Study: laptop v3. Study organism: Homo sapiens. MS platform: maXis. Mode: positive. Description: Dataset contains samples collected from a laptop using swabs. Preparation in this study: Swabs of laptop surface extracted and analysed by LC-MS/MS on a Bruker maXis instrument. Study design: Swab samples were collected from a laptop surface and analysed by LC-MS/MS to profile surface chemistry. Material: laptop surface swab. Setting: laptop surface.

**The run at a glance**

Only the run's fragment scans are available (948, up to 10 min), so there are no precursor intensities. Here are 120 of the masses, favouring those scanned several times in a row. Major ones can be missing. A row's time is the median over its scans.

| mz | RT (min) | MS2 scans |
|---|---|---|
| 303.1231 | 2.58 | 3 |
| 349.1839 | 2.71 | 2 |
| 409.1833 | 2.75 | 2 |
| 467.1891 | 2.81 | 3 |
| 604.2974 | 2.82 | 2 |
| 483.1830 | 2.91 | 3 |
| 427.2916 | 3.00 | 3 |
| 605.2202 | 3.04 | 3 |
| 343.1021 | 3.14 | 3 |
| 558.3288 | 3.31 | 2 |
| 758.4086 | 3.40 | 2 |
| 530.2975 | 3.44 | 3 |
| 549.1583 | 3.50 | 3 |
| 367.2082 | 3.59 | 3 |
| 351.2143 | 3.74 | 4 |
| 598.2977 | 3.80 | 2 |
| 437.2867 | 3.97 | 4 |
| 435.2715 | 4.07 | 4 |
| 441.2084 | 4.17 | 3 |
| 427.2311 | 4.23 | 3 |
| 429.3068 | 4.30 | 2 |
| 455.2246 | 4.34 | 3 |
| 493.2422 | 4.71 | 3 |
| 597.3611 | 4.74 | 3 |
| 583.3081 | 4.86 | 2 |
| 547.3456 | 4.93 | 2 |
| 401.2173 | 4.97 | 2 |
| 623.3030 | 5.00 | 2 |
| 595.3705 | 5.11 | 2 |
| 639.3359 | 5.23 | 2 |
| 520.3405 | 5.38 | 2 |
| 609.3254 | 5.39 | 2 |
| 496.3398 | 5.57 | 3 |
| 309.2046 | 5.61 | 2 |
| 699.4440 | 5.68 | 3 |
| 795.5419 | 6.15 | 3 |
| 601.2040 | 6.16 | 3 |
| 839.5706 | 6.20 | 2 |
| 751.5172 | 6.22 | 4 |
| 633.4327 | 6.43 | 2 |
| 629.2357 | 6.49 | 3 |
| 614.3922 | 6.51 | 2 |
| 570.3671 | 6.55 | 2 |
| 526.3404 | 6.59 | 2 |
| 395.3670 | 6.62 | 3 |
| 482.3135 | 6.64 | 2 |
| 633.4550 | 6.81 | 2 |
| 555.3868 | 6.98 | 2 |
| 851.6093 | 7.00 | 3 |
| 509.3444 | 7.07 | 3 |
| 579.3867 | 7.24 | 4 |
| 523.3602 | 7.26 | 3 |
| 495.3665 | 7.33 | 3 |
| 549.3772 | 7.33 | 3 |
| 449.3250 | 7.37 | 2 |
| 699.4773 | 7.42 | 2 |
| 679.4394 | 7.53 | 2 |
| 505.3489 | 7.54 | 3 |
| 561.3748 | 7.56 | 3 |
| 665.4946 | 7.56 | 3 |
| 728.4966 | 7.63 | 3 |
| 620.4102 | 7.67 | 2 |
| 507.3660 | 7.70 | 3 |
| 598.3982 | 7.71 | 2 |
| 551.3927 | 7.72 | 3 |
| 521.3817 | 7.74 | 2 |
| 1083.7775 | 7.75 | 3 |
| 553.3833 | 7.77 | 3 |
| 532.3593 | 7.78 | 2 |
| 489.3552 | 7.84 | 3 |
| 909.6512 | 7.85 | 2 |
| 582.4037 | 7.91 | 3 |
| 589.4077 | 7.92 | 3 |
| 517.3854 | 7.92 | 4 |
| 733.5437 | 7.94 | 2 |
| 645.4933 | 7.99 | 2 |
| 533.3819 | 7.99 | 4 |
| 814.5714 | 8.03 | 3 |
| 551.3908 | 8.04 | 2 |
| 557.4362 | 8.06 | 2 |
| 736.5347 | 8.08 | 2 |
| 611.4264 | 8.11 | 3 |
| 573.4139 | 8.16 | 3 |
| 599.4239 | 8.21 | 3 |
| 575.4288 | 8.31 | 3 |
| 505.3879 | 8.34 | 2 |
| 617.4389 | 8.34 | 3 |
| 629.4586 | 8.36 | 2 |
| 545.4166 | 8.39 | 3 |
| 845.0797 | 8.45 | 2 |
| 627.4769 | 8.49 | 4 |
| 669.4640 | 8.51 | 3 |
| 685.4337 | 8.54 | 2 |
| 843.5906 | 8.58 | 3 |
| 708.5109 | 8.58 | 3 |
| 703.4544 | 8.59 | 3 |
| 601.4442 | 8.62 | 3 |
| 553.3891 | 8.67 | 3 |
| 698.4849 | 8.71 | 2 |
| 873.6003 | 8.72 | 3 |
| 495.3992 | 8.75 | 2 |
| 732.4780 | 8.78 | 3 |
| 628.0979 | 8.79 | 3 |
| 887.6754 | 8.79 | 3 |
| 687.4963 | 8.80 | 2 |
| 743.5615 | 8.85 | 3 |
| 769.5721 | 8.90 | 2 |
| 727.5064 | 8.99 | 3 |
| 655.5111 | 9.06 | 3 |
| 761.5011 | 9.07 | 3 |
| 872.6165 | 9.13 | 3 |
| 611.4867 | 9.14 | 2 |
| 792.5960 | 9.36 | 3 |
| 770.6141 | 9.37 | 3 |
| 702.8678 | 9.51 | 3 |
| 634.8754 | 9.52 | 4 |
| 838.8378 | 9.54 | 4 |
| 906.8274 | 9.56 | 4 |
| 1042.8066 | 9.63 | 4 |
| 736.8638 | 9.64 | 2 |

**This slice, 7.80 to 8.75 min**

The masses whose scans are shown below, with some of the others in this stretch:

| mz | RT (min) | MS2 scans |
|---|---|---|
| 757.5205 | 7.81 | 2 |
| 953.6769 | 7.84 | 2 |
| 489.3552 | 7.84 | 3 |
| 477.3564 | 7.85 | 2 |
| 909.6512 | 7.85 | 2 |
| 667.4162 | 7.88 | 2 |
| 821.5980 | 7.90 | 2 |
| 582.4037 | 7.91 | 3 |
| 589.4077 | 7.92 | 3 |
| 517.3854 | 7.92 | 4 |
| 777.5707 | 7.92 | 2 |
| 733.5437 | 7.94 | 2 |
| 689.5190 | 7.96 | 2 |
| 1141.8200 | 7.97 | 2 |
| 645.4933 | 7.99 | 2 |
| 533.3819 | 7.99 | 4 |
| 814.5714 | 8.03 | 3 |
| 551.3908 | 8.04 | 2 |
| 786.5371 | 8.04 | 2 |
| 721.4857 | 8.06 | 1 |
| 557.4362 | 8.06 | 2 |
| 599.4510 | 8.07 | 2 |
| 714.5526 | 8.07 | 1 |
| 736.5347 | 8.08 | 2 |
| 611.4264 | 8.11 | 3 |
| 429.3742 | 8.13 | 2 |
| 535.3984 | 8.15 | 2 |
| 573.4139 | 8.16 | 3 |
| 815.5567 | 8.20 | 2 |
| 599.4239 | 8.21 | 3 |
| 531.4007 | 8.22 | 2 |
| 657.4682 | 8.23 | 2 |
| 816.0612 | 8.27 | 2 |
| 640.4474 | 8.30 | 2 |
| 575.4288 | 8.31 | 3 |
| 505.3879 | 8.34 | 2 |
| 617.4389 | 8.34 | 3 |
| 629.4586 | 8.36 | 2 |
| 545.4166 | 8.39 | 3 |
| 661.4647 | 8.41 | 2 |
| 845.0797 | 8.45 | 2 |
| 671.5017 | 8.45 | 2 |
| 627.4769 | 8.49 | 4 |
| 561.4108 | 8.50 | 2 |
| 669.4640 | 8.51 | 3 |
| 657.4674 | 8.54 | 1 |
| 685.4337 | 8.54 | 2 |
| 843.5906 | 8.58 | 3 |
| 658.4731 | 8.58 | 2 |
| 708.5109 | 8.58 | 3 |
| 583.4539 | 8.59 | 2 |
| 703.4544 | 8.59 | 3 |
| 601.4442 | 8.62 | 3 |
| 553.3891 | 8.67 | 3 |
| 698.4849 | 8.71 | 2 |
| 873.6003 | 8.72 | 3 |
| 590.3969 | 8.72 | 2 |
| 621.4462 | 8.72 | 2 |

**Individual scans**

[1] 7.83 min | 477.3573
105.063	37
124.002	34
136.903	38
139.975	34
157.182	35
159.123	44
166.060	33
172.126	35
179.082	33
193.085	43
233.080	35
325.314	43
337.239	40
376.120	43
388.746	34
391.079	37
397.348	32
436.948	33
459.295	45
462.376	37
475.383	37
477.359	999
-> Ion formula probably C29H49O5+. This scan alone may not settle the call.

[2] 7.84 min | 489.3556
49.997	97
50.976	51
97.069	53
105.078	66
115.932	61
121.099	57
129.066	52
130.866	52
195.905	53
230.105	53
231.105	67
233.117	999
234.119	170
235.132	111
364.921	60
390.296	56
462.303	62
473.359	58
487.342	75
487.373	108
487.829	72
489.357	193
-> Ion formula probably C30H49O5+. This scan alone may not settle the call.

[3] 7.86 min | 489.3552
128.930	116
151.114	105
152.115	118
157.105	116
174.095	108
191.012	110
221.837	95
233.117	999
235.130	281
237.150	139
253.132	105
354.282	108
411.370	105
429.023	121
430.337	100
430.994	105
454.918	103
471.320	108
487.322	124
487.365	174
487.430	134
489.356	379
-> Ion formula probably C30H49O5+. This scan alone may not settle the call. Some main peaks are unassigned, so the spectrum may be mixed.

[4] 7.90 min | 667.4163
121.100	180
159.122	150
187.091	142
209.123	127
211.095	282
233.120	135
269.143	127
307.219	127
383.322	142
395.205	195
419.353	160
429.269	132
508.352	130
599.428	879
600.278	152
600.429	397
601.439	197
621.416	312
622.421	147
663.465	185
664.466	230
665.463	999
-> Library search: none. No confident formula. Small ions: 121.100 C9H13+.

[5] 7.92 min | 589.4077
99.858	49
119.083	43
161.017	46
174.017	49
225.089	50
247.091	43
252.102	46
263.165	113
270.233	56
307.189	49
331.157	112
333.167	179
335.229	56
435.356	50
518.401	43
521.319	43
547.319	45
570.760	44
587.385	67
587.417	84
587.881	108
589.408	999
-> Ion formula probably C35H57O7+. This scan alone may not settle the call.

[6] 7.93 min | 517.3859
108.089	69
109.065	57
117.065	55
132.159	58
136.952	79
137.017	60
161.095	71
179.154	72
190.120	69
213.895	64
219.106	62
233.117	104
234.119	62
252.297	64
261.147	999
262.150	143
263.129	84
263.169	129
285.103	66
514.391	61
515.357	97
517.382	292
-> Likely formula C30H54O5 ([M+Na]+, ion C30H54NaO5+). This scan alone may not settle the call.

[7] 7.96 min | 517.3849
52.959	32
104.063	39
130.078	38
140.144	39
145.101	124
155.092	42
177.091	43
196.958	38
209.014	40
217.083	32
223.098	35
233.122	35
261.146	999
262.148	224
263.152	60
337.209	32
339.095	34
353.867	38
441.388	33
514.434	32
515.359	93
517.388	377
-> Likely formula C30H54O5 ([M+Na]+, ion C30H54NaO5+). This scan alone may not settle the call.

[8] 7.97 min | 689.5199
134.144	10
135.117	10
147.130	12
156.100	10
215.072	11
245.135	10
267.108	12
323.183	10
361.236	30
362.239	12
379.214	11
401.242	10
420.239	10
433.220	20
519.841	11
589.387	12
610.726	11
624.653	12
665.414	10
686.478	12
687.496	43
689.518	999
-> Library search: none. No confident formula. Small ions: 135.117 C10H15+.

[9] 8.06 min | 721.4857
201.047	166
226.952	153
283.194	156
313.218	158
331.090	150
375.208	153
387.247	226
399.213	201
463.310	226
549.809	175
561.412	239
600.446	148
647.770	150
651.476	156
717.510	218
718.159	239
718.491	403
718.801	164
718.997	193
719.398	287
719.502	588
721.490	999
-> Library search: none. No confident formula.

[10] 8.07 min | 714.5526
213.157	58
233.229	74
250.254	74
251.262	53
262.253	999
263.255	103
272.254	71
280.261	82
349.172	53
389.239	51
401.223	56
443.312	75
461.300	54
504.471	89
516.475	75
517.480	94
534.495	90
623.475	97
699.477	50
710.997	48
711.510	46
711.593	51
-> Fragments: 517.480 C31H65O5+, 516.475 C34H62NO2+, 262.253 C18H32N+, 250.254 C17H32N+. Likely the lipid HexCer 34:2;O3 (C40H75NO9, [M+H]+).

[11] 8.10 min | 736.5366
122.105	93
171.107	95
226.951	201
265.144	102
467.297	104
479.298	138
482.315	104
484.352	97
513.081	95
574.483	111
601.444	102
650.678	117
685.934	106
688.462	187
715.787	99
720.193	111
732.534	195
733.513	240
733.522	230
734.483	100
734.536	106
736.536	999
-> Comes out with scan 10, and the two masses fit one molecule, C40H75NO9, as [M+H]+ there and [M+Na]+ here. That would make the ion C40H75NNaO9+.

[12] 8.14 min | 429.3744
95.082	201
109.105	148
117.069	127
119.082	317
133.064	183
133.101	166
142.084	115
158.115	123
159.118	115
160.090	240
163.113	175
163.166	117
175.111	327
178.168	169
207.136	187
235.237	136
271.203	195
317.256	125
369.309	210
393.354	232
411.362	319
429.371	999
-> Fragments: 411.362 C29H47O+, 393.354 C29H45+, 175.111 C12H15O+, 133.064 C9H9O+. Ion formula probably C29H49O2+.

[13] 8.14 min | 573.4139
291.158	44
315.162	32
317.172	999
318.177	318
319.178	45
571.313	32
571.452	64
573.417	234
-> Likely formula C33H58O6 ([M+Na]+, ion C33H58NaO6+).

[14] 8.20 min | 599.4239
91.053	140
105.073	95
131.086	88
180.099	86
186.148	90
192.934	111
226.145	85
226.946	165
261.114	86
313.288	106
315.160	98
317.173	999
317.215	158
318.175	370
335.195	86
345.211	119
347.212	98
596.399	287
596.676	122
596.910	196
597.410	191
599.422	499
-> Ion formula probably C35H60NaO6+. This scan alone may not settle the call.

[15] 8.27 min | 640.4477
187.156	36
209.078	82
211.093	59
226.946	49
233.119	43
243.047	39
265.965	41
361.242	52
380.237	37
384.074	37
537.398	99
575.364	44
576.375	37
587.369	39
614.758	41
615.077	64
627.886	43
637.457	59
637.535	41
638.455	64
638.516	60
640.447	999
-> Ion formula probably C37H64NNaO4P+. This scan alone may not settle the call.

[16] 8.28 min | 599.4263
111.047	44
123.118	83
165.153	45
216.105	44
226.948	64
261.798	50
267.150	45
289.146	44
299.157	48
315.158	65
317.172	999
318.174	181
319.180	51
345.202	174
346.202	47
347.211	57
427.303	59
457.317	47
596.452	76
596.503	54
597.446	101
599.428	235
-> Ion formula probably C35H60NaO6+. This scan alone may not settle the call.

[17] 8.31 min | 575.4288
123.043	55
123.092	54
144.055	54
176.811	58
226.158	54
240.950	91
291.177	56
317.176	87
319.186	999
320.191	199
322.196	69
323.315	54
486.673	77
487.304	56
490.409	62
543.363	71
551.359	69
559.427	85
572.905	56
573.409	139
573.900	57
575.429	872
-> Ion formula probably C35H59O6+. This scan alone may not settle the call. Some main peaks are unassigned, so the spectrum may be mixed.

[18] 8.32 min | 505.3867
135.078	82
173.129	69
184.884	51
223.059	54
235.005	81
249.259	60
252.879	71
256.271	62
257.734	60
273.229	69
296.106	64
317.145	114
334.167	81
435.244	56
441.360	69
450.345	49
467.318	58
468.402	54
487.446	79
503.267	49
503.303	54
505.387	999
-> Ion formula probably C31H53O5+. This scan alone may not settle the call.

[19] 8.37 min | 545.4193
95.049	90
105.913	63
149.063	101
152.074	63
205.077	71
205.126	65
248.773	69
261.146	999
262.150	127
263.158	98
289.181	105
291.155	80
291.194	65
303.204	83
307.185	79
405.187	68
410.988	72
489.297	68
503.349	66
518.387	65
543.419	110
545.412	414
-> Ion formula probably C32H58NaO5+. This scan alone may not settle the call.

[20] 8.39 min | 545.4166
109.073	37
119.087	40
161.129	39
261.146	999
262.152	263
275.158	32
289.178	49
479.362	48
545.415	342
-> Ion formula probably C32H58NaO5+.

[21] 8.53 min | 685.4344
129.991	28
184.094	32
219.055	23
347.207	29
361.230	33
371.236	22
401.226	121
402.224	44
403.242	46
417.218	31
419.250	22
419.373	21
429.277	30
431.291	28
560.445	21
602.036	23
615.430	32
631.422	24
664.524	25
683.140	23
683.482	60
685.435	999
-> Ion formula probably C42H63NaO4P+. Another ion of the same compound would help confirm this.

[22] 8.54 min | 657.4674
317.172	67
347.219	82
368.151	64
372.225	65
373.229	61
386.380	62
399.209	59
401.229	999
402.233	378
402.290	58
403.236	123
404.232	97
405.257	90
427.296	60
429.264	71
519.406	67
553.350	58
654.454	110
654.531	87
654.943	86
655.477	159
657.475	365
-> Likely formula C38H66O7 ([M+Na]+, ion C38H66NaO7+). This scan alone may not settle the call.

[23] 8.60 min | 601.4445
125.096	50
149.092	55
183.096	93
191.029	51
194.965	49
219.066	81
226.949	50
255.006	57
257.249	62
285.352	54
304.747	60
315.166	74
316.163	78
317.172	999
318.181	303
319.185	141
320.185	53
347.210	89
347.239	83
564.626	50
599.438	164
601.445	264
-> Ion formula probably C37H61O6+.

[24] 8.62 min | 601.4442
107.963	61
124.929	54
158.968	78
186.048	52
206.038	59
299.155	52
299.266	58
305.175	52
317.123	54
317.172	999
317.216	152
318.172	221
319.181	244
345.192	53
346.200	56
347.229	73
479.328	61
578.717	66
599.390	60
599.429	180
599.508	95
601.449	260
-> Ion formula probably C37H61O6+. This scan alone may not settle the call.

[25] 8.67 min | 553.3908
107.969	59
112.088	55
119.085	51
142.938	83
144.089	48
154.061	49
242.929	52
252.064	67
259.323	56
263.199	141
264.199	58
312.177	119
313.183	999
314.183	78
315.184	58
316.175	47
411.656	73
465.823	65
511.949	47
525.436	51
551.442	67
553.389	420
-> Ion formula probably C30H58NaO5S+. This scan alone may not settle the call.
Possible structures for C30H58O5S [M+Na]+ (probability):
0.24 Didodecyl 3,3'-sulphinylbispropionate, CCCCCCCCCCCCOC(=O)CC[S+]([O-])CCC(=O)OCCCCCCCCCCCC
0.76 other

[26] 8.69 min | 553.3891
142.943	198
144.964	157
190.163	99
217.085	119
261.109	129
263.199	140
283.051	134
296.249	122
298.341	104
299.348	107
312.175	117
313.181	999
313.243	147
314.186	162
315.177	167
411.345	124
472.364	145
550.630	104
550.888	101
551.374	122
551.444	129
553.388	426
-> [M+Na]+ of C33H54O5; a weak lead is vitamin e succinate, Cc1c(C)c2c(c(C)c1OC(=O)CCC(=O)O)CCC(C)(CCCC(C)CCCC(C)CCCC(C)C)O2 or something close to it. This scan alone may not settle the call.

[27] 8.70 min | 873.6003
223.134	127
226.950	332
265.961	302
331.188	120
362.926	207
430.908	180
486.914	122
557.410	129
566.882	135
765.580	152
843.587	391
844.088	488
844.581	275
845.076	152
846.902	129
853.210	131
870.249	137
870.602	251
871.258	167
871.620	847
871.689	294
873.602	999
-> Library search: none. No confident formula. Neutral losses: CH2O to 843.587.

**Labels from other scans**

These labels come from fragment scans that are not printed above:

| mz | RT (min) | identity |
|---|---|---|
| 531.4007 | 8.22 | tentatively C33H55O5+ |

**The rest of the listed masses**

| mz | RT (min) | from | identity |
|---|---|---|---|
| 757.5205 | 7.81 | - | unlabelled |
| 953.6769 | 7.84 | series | likely a PEG-type polymer or detergent, one of a series 44.026 Da apart in neutral mass |
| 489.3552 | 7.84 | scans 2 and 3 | tentatively C30H49O5+ |
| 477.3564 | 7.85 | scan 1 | tentatively C29H49O5+ |
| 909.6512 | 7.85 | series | likely a PEG-type polymer or detergent, one of a series 44.026 Da apart in neutral mass |
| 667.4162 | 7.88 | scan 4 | unlabelled |
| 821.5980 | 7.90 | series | likely a PEG-type polymer or detergent, one of a series 44.026 Da apart in neutral mass |
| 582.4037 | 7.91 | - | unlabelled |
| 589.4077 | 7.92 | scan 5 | tentatively C35H57O7+ |
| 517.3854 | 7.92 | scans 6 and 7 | probably C30H54O5 [M+Na]+ |
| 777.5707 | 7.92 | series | likely a PEG-type polymer or detergent, one of a series 44.026 Da apart in neutral mass |
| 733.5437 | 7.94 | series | likely a PEG-type polymer or detergent, one of a series 44.026 Da apart in neutral mass |
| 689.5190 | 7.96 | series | likely a PEG-type polymer or detergent, one of a series 44.026 Da apart in neutral mass |
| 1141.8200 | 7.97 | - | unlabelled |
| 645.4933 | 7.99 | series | likely a PEG-type polymer or detergent, one of a series 44.026 Da apart in neutral mass |
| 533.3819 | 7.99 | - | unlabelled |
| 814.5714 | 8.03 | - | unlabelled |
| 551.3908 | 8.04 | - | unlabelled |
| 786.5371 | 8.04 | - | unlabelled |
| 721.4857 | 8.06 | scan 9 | unlabelled |
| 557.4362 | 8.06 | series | likely a PEG-type polymer or detergent, one of a series 44.026 Da apart in neutral mass |
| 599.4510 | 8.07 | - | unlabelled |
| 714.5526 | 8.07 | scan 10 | likely HexCer 34:2;O3, C40H75NO9 [M+H]+ |
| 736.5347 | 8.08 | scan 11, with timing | probably [M+Na]+ of the molecule that gives 714.5526 (likely HexCer 34:2;O3) |
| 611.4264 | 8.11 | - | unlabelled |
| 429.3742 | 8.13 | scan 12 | tentatively C29H49O2+ |
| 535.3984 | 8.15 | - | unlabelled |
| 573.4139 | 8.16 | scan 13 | probably C33H58O6 [M+Na]+ |
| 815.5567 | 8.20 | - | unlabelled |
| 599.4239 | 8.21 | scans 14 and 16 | tentatively C35H60NaO6+ |
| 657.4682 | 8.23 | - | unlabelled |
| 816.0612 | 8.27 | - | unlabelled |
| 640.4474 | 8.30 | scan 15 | tentatively C37H64NNaO4P+ |
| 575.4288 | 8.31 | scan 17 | tentatively C35H59O6+ (the spectrum may be mixed) |
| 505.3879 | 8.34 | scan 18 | tentatively C31H53O5+ |
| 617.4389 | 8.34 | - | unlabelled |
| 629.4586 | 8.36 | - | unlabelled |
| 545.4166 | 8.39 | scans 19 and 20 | tentatively C32H58NaO5+ |
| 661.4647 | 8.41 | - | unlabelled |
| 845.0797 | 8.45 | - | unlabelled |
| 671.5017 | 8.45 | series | likely a PEG-type polymer or detergent, one of a series 44.026 Da apart in neutral mass |
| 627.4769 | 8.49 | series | likely a PEG-type polymer or detergent, one of a series 44.026 Da apart in neutral mass |
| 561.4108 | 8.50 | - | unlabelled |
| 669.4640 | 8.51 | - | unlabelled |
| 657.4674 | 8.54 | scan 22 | probably C38H66O7 [M+Na]+ |
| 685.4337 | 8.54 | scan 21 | tentatively C42H63NaO4P+ |
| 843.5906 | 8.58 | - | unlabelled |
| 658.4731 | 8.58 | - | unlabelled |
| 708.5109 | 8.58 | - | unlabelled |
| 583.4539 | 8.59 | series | likely a PEG-type polymer or detergent, one of a series 44.026 Da apart in neutral mass |
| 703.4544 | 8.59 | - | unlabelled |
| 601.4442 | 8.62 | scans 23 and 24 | tentatively C37H61O6+ |
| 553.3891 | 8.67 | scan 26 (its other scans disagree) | tentatively vitamin e succinate or an isomer, C33H54O5 [M+Na]+ |
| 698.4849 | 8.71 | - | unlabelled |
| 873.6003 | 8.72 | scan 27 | unlabelled |
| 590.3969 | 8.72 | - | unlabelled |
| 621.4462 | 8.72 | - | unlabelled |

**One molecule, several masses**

- At 8.07 min, 2 masses probably come from one molecule, likely HexCer 34:2;O3 (C40H75NO9): 714.5526 [M+H]+ and 736.5347 [M+Na]+.